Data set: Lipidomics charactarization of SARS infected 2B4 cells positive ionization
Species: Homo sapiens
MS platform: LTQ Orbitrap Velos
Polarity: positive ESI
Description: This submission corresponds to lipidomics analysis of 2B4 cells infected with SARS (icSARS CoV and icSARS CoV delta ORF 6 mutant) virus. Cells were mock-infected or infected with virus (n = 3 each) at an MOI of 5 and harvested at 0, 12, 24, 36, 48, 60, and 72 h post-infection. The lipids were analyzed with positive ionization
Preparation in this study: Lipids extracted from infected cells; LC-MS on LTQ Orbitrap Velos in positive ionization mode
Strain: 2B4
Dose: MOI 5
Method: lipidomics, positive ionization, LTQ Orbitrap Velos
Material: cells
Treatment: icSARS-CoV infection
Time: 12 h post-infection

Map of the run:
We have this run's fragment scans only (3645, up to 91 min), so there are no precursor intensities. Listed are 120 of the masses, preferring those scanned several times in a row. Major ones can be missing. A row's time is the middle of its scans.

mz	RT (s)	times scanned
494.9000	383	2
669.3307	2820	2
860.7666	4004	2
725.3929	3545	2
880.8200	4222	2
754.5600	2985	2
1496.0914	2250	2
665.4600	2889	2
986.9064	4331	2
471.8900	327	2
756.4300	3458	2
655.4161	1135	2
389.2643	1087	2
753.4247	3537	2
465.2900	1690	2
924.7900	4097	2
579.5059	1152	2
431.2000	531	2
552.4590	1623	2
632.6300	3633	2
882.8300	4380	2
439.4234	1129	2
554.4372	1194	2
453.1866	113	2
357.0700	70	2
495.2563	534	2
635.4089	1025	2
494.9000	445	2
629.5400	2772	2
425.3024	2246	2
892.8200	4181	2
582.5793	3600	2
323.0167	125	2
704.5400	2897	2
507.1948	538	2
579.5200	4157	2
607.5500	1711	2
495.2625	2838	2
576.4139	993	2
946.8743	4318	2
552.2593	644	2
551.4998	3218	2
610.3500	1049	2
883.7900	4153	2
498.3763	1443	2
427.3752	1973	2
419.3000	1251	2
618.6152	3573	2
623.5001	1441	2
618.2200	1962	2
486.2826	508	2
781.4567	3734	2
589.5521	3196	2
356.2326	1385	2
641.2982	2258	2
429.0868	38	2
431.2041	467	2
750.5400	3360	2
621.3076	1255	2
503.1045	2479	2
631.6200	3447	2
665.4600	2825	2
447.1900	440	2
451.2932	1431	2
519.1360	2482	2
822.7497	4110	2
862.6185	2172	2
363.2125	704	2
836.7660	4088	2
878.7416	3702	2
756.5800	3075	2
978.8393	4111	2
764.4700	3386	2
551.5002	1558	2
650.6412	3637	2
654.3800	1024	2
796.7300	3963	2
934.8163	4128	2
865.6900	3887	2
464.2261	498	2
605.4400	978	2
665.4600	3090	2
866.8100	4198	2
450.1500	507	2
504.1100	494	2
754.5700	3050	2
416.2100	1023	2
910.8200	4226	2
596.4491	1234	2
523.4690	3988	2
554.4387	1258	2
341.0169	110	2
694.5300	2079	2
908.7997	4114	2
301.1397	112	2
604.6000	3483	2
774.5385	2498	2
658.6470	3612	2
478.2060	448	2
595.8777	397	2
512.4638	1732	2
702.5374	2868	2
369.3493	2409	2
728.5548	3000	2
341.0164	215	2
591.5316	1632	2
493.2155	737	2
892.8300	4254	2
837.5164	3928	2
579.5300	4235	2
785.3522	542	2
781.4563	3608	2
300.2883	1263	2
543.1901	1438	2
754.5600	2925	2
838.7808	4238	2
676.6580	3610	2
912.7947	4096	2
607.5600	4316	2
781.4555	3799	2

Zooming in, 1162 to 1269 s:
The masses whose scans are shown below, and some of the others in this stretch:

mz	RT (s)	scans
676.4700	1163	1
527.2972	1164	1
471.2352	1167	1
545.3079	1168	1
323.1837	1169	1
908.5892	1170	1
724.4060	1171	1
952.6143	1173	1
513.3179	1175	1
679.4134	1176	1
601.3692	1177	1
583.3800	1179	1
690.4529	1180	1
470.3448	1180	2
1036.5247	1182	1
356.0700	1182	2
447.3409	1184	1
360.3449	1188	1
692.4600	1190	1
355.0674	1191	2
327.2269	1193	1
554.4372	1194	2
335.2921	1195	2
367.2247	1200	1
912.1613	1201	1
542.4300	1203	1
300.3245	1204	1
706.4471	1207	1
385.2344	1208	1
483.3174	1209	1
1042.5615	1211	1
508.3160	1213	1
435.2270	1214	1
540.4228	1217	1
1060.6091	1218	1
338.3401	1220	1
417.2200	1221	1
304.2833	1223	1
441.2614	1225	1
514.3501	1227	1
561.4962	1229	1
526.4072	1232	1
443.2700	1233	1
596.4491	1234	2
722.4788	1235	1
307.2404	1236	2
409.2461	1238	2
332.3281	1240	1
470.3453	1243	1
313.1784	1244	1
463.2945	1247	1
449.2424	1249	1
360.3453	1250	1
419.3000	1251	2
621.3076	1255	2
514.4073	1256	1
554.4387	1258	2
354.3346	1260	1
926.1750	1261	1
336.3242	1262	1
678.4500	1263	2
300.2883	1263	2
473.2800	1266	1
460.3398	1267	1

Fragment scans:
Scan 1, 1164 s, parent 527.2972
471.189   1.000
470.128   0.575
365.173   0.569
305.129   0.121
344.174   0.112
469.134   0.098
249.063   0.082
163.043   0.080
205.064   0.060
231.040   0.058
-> Ion formula probably C31H43O7+. This scan alone may not settle the call. Much of the strong signal is not assigned to this ion.

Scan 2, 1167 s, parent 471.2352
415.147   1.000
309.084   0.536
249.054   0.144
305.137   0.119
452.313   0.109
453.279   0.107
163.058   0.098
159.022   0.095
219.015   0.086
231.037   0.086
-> Composition C27H35O7+; not identified further. This scan alone may not settle the call. Much of the strong signal is not assigned to this ion.

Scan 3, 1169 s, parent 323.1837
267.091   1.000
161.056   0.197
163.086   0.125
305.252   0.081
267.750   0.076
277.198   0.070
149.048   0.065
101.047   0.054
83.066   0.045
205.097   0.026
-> Ion formula probably C18H27O5+. This scan alone may not settle the call. Much of the strong signal is not assigned to this ion.

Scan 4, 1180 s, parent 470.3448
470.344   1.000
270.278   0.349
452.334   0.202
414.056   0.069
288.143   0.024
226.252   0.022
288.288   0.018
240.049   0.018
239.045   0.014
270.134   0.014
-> Formula C26H47NO6 ([M+H]+), rings plus double bonds: 4. No structure assigned.

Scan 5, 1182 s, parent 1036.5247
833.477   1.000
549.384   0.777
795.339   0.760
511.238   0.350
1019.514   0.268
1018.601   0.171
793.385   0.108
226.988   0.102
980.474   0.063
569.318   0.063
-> Ion formula probably C49H82NO22+. This scan alone may not settle the call.

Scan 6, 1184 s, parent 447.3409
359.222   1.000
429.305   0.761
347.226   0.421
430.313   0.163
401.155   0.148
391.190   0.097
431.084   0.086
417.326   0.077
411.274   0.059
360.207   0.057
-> Ion formula probably C26H48NaO4+. This scan alone may not settle the call. Much of the strong signal is not assigned to this ion.

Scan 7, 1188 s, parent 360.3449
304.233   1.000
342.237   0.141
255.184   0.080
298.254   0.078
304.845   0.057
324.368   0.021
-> Composition C21H46NO3+; not identified further. This scan alone may not settle the call. Much of the strong signal is not assigned to this ion.

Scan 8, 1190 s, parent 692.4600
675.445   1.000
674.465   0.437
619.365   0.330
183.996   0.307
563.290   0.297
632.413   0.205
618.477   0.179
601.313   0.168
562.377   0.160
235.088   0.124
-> Ion formula probably C41H62N3O6+. This scan alone may not settle the call. Much of the strong signal is not assigned to this ion.

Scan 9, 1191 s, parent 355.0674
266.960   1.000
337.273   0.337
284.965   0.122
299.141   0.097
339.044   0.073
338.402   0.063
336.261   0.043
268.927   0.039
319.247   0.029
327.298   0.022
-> Likely inorganic or metal-containing ion. This scan alone may not settle the call. (p = 0.78)

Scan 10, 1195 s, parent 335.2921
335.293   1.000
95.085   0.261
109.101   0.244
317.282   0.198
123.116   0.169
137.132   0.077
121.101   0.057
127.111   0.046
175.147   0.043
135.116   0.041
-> Losses from the precursor: H2O to 317.282. Ion C22H39O2+, likely [M+H]+ of C22H38O2; structure open. (p = 0.85)

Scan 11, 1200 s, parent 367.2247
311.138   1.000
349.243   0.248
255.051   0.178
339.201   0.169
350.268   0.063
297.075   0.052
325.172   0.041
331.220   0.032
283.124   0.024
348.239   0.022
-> Ion formula probably C24H31O3+. Another ion of the same compound would help confirm this. Much of the strong signal is not assigned to this ion.

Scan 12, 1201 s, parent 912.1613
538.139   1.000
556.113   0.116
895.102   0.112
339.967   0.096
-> Tentatively 3-Hydroxy-3-methylglutaryl-CoA, CC(O)(CC(=O)O)CC(=O)SCCNC(=O)CCNC(=O)C(O)C(C)(C)COP(=O)(O)OP(=O)(O)OCC1OC(n2cnc3c(N)ncnc32)C(O)C1OP(=O)(O)O (C27H44N7O20P3S, [M+H]+). This scan alone may not settle the call. (p = 0.53).
Ranked candidates for C27H44N7O20P3S [M+H]+: 3-Hydroxy-3-methylglutaryl-CoA, CC(O)(CC(=O)O)CC(=O)SCCNC(=O)CCNC(=O)C(O)C(C)(C)COP(=O)(O)OP(=O)(O)OCC1OC(n2cnc3c(N)ncnc32)C(O)C1OP(=O)(O)O (0.53); 3-Hydroxyadipyl-CoA, CC(C)(COP(=O)(O)OP(=O)(O)OCC1OC(n2cnc3c(N)ncnc32)C(O)C1OP(=O)(O)O)C(O)C(=O)NCCC(=O)NCCSC(=O)CC(O)CCC(=O)O (0.06); other (0.41)

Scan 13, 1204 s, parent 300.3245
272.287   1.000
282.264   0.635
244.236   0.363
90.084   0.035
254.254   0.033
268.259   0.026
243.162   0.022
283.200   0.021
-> Composition C19H42NO+; not identified further. This scan alone may not settle the call.

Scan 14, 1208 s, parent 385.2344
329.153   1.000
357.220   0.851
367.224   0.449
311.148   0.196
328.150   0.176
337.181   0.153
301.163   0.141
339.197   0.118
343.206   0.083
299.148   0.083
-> Losses from the precursor: H2O to 367.224. Ion formula probably C24H33O4+. This scan alone may not settle the call. Much of the strong signal is not assigned to this ion.

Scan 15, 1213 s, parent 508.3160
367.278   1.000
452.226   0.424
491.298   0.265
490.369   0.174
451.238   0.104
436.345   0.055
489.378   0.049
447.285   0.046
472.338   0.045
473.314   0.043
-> Ion formula probably C28H47NO5P+. Another ion of the same compound would help confirm this.

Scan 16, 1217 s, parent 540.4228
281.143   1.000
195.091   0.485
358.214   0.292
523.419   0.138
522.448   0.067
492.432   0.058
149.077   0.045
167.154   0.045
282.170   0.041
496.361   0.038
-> Ion formula probably C31H58NO6+. This scan alone may not settle the call.

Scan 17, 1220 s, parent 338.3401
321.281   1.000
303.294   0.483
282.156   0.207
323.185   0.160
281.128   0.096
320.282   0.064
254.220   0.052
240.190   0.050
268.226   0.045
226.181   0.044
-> Ion formula probably C22H44NO+. This scan alone may not settle the call. Much of the strong signal is not assigned to this ion.

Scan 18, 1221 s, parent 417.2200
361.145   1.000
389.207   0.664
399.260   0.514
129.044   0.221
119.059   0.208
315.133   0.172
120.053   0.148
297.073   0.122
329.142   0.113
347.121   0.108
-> Low-mass fragments fit 129.044 C8H5N2+, 119.059 C7H7N2+. No formula scored well. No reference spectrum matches.

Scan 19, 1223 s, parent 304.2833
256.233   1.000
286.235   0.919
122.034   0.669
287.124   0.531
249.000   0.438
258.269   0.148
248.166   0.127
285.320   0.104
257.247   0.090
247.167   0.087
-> Ion formula probably C17H38NO3+. This scan alone may not settle the call. Much of the strong signal is not assigned to this ion.

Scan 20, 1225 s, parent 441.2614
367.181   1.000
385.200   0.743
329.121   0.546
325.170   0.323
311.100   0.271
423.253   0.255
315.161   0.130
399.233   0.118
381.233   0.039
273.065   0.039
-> Losses from the precursor: H2O to 423.253, C4H8 to 385.200. Composition C27H37O5+; not identified further. This scan alone may not settle the call. Much of the strong signal is not assigned to this ion.

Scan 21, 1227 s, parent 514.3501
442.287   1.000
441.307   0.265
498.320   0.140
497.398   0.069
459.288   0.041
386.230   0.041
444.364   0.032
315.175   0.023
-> Ion formula probably C31H48NO5+. This scan alone may not settle the call.

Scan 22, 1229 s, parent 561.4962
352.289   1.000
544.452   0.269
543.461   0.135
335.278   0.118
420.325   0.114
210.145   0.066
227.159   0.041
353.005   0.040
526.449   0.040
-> Ion formula probably C35H65N2O3+. This scan alone may not settle the call. Much of the strong signal is not assigned to this ion.

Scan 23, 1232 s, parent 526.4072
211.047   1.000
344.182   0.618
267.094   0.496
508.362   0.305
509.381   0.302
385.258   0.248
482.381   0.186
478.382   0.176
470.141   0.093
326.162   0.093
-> Losses from the precursor: NH3 to 509.381. Ion formula probably C30H56NO6+. This scan alone may not settle the call.

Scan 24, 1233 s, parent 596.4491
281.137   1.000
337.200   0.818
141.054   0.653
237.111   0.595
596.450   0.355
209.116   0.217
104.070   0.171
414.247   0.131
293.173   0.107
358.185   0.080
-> Low-mass fragments fit 141.054 C7H9O3+, 104.070 C4H10NO2+. No formula scored well. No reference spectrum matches.

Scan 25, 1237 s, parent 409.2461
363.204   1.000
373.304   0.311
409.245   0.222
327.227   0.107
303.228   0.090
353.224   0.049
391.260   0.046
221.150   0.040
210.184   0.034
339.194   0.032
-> Losses from the precursor: C2H6O to 363.204. Ion formula probably C25H33N2O3+. This scan alone may not settle the call. (p = 0.69)

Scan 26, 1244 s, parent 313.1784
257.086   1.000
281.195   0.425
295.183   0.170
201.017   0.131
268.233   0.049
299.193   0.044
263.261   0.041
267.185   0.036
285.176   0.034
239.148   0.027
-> Ion formula probably C20H25O3+. This scan alone may not settle the call. Much of the strong signal is not assigned to this ion.

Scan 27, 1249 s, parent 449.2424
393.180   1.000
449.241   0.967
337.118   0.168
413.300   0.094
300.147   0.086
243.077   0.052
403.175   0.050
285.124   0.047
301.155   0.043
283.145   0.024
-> Losses from the precursor: C4H8 to 393.180. Tentative formulas, best first: C25H38O5P+, score 0.34. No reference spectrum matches.

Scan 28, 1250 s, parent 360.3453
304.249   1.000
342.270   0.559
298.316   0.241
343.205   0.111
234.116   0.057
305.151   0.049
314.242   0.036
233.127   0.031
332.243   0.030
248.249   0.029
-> Ion formula probably C21H46NO3+. This scan alone may not settle the call. Much of the strong signal is not assigned to this ion.

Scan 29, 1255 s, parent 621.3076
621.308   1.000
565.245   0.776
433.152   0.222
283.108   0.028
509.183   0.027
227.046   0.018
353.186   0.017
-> Losses from the precursor: C4H8 to 565.245. Ion formula probably C33H51O7P2+. This spectrum alone may not be enough to confirm it. (p = 0.72)

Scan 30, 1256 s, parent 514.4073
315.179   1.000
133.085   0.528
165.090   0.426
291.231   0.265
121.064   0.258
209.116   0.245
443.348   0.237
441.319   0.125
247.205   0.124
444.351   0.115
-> Ion C29H56NO6+, likely [M+NH4]+ of C29H52O6; structure open. (p = 0.97)

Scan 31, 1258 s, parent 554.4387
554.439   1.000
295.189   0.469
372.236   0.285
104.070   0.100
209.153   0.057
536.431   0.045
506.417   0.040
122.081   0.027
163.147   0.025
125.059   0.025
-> Peaks explained: 372.236 C19H34NO6+, 295.189 C17H27O4+. Composition C32H60NO6+; not identified further. (p = 0.92)

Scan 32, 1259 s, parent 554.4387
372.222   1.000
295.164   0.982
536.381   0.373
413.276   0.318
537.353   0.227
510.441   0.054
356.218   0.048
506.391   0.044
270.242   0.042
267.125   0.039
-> Composition C32H60NO6+; not identified further. This scan alone may not settle the call. Much of the strong signal is not assigned to this ion.

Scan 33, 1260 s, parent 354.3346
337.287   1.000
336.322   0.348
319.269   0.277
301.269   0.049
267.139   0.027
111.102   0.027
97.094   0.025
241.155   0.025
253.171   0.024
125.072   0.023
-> Ion formula probably C22H44NO2+. This scan alone may not settle the call. Much of the strong signal is not assigned to this ion.

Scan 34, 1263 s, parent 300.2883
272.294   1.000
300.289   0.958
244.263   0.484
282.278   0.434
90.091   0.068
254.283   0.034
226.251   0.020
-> Ion C18H38NO2+, likely [M+H]+ of C18H37NO2; structure open. (p = 0.99)

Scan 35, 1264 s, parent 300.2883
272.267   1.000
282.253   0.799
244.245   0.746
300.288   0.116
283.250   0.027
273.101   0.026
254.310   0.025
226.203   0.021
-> Composition C18H38NO2+; not identified further. Much of the strong signal is not assigned to this ion.

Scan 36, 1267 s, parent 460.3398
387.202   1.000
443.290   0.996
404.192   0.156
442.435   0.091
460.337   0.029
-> Composition C28H46NO4+; not identified further. This scan alone may not settle the call. Much of the strong signal is not assigned to this ion.

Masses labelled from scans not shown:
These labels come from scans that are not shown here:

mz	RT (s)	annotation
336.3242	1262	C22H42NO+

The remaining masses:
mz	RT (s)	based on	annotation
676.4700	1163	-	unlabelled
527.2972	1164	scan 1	tentatively C31H43O7+ (the spectrum may be mixed)
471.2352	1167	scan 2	probably C27H35O7+ (the spectrum may be mixed)
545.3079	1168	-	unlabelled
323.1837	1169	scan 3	tentatively C18H27O5+ (the spectrum may be mixed)
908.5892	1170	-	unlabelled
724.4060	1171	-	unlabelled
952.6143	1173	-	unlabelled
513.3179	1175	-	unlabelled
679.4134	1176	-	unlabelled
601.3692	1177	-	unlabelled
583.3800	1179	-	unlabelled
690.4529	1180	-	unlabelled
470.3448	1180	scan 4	probably C26H47NO6 [M+H]+
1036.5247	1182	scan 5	tentatively C49H82NO22+
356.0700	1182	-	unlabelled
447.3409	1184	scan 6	tentatively C26H48NaO4+ (the spectrum may be mixed)
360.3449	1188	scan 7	probably C21H46NO3+ (the spectrum may be mixed)
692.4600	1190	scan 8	tentatively C41H62N3O6+ (the spectrum may be mixed)
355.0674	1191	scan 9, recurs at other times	probably an inorganic or metal-containing ion (perhaps background, or a peak's tail)
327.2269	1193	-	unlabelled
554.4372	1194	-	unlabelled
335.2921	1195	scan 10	probably C22H38O2 [M+H]+
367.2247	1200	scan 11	tentatively C24H31O3+ (the spectrum may be mixed)
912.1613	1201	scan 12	tentatively 3-Hydroxy-3-methylglutaryl-CoA, C27H44N7O20P3S [M+H]+
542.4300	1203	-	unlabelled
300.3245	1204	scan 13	probably C19H42NO+
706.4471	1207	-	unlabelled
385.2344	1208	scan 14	tentatively C24H33O4+ (the spectrum may be mixed)
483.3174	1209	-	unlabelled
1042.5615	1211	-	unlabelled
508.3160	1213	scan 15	tentatively C28H47NO5P+
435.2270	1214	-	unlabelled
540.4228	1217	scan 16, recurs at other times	tentatively C31H58NO6+ (perhaps background, or a peak's tail)
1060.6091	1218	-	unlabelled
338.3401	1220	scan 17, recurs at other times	tentatively C22H44NO+ (the spectrum may be mixed) (perhaps background, or a peak's tail)
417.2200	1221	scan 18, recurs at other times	unlabelled (perhaps background, or a peak's tail)
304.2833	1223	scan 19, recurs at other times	tentatively C17H38NO3+ (the spectrum may be mixed) (perhaps background, or a peak's tail)
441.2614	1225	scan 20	probably C27H37O5+ (the spectrum may be mixed)
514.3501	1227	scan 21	tentatively C31H48NO5+
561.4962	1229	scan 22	tentatively C35H65N2O3+ (the spectrum may be mixed)
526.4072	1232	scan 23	tentatively C30H56NO6+
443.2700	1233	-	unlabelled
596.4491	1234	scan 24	unlabelled
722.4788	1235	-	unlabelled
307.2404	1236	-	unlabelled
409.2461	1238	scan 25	tentatively C25H33N2O3+
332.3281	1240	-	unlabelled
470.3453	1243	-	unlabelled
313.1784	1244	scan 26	tentatively C20H25O3+ (the spectrum may be mixed)
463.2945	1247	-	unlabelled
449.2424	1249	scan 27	unlabelled
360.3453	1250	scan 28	tentatively C21H46NO3+ (the spectrum may be mixed)
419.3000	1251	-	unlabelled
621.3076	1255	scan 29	tentatively C33H51O7P2+
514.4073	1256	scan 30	probably C29H52O6 [M+NH4]+
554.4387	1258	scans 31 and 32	C32H60NO6+
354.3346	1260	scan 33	tentatively C22H44NO2+ (the spectrum may be mixed)
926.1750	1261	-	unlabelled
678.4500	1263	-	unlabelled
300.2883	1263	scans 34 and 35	probably C18H37NO2 [M+H]+
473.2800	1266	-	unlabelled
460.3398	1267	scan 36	probably C28H46NO4+ (the spectrum may be mixed)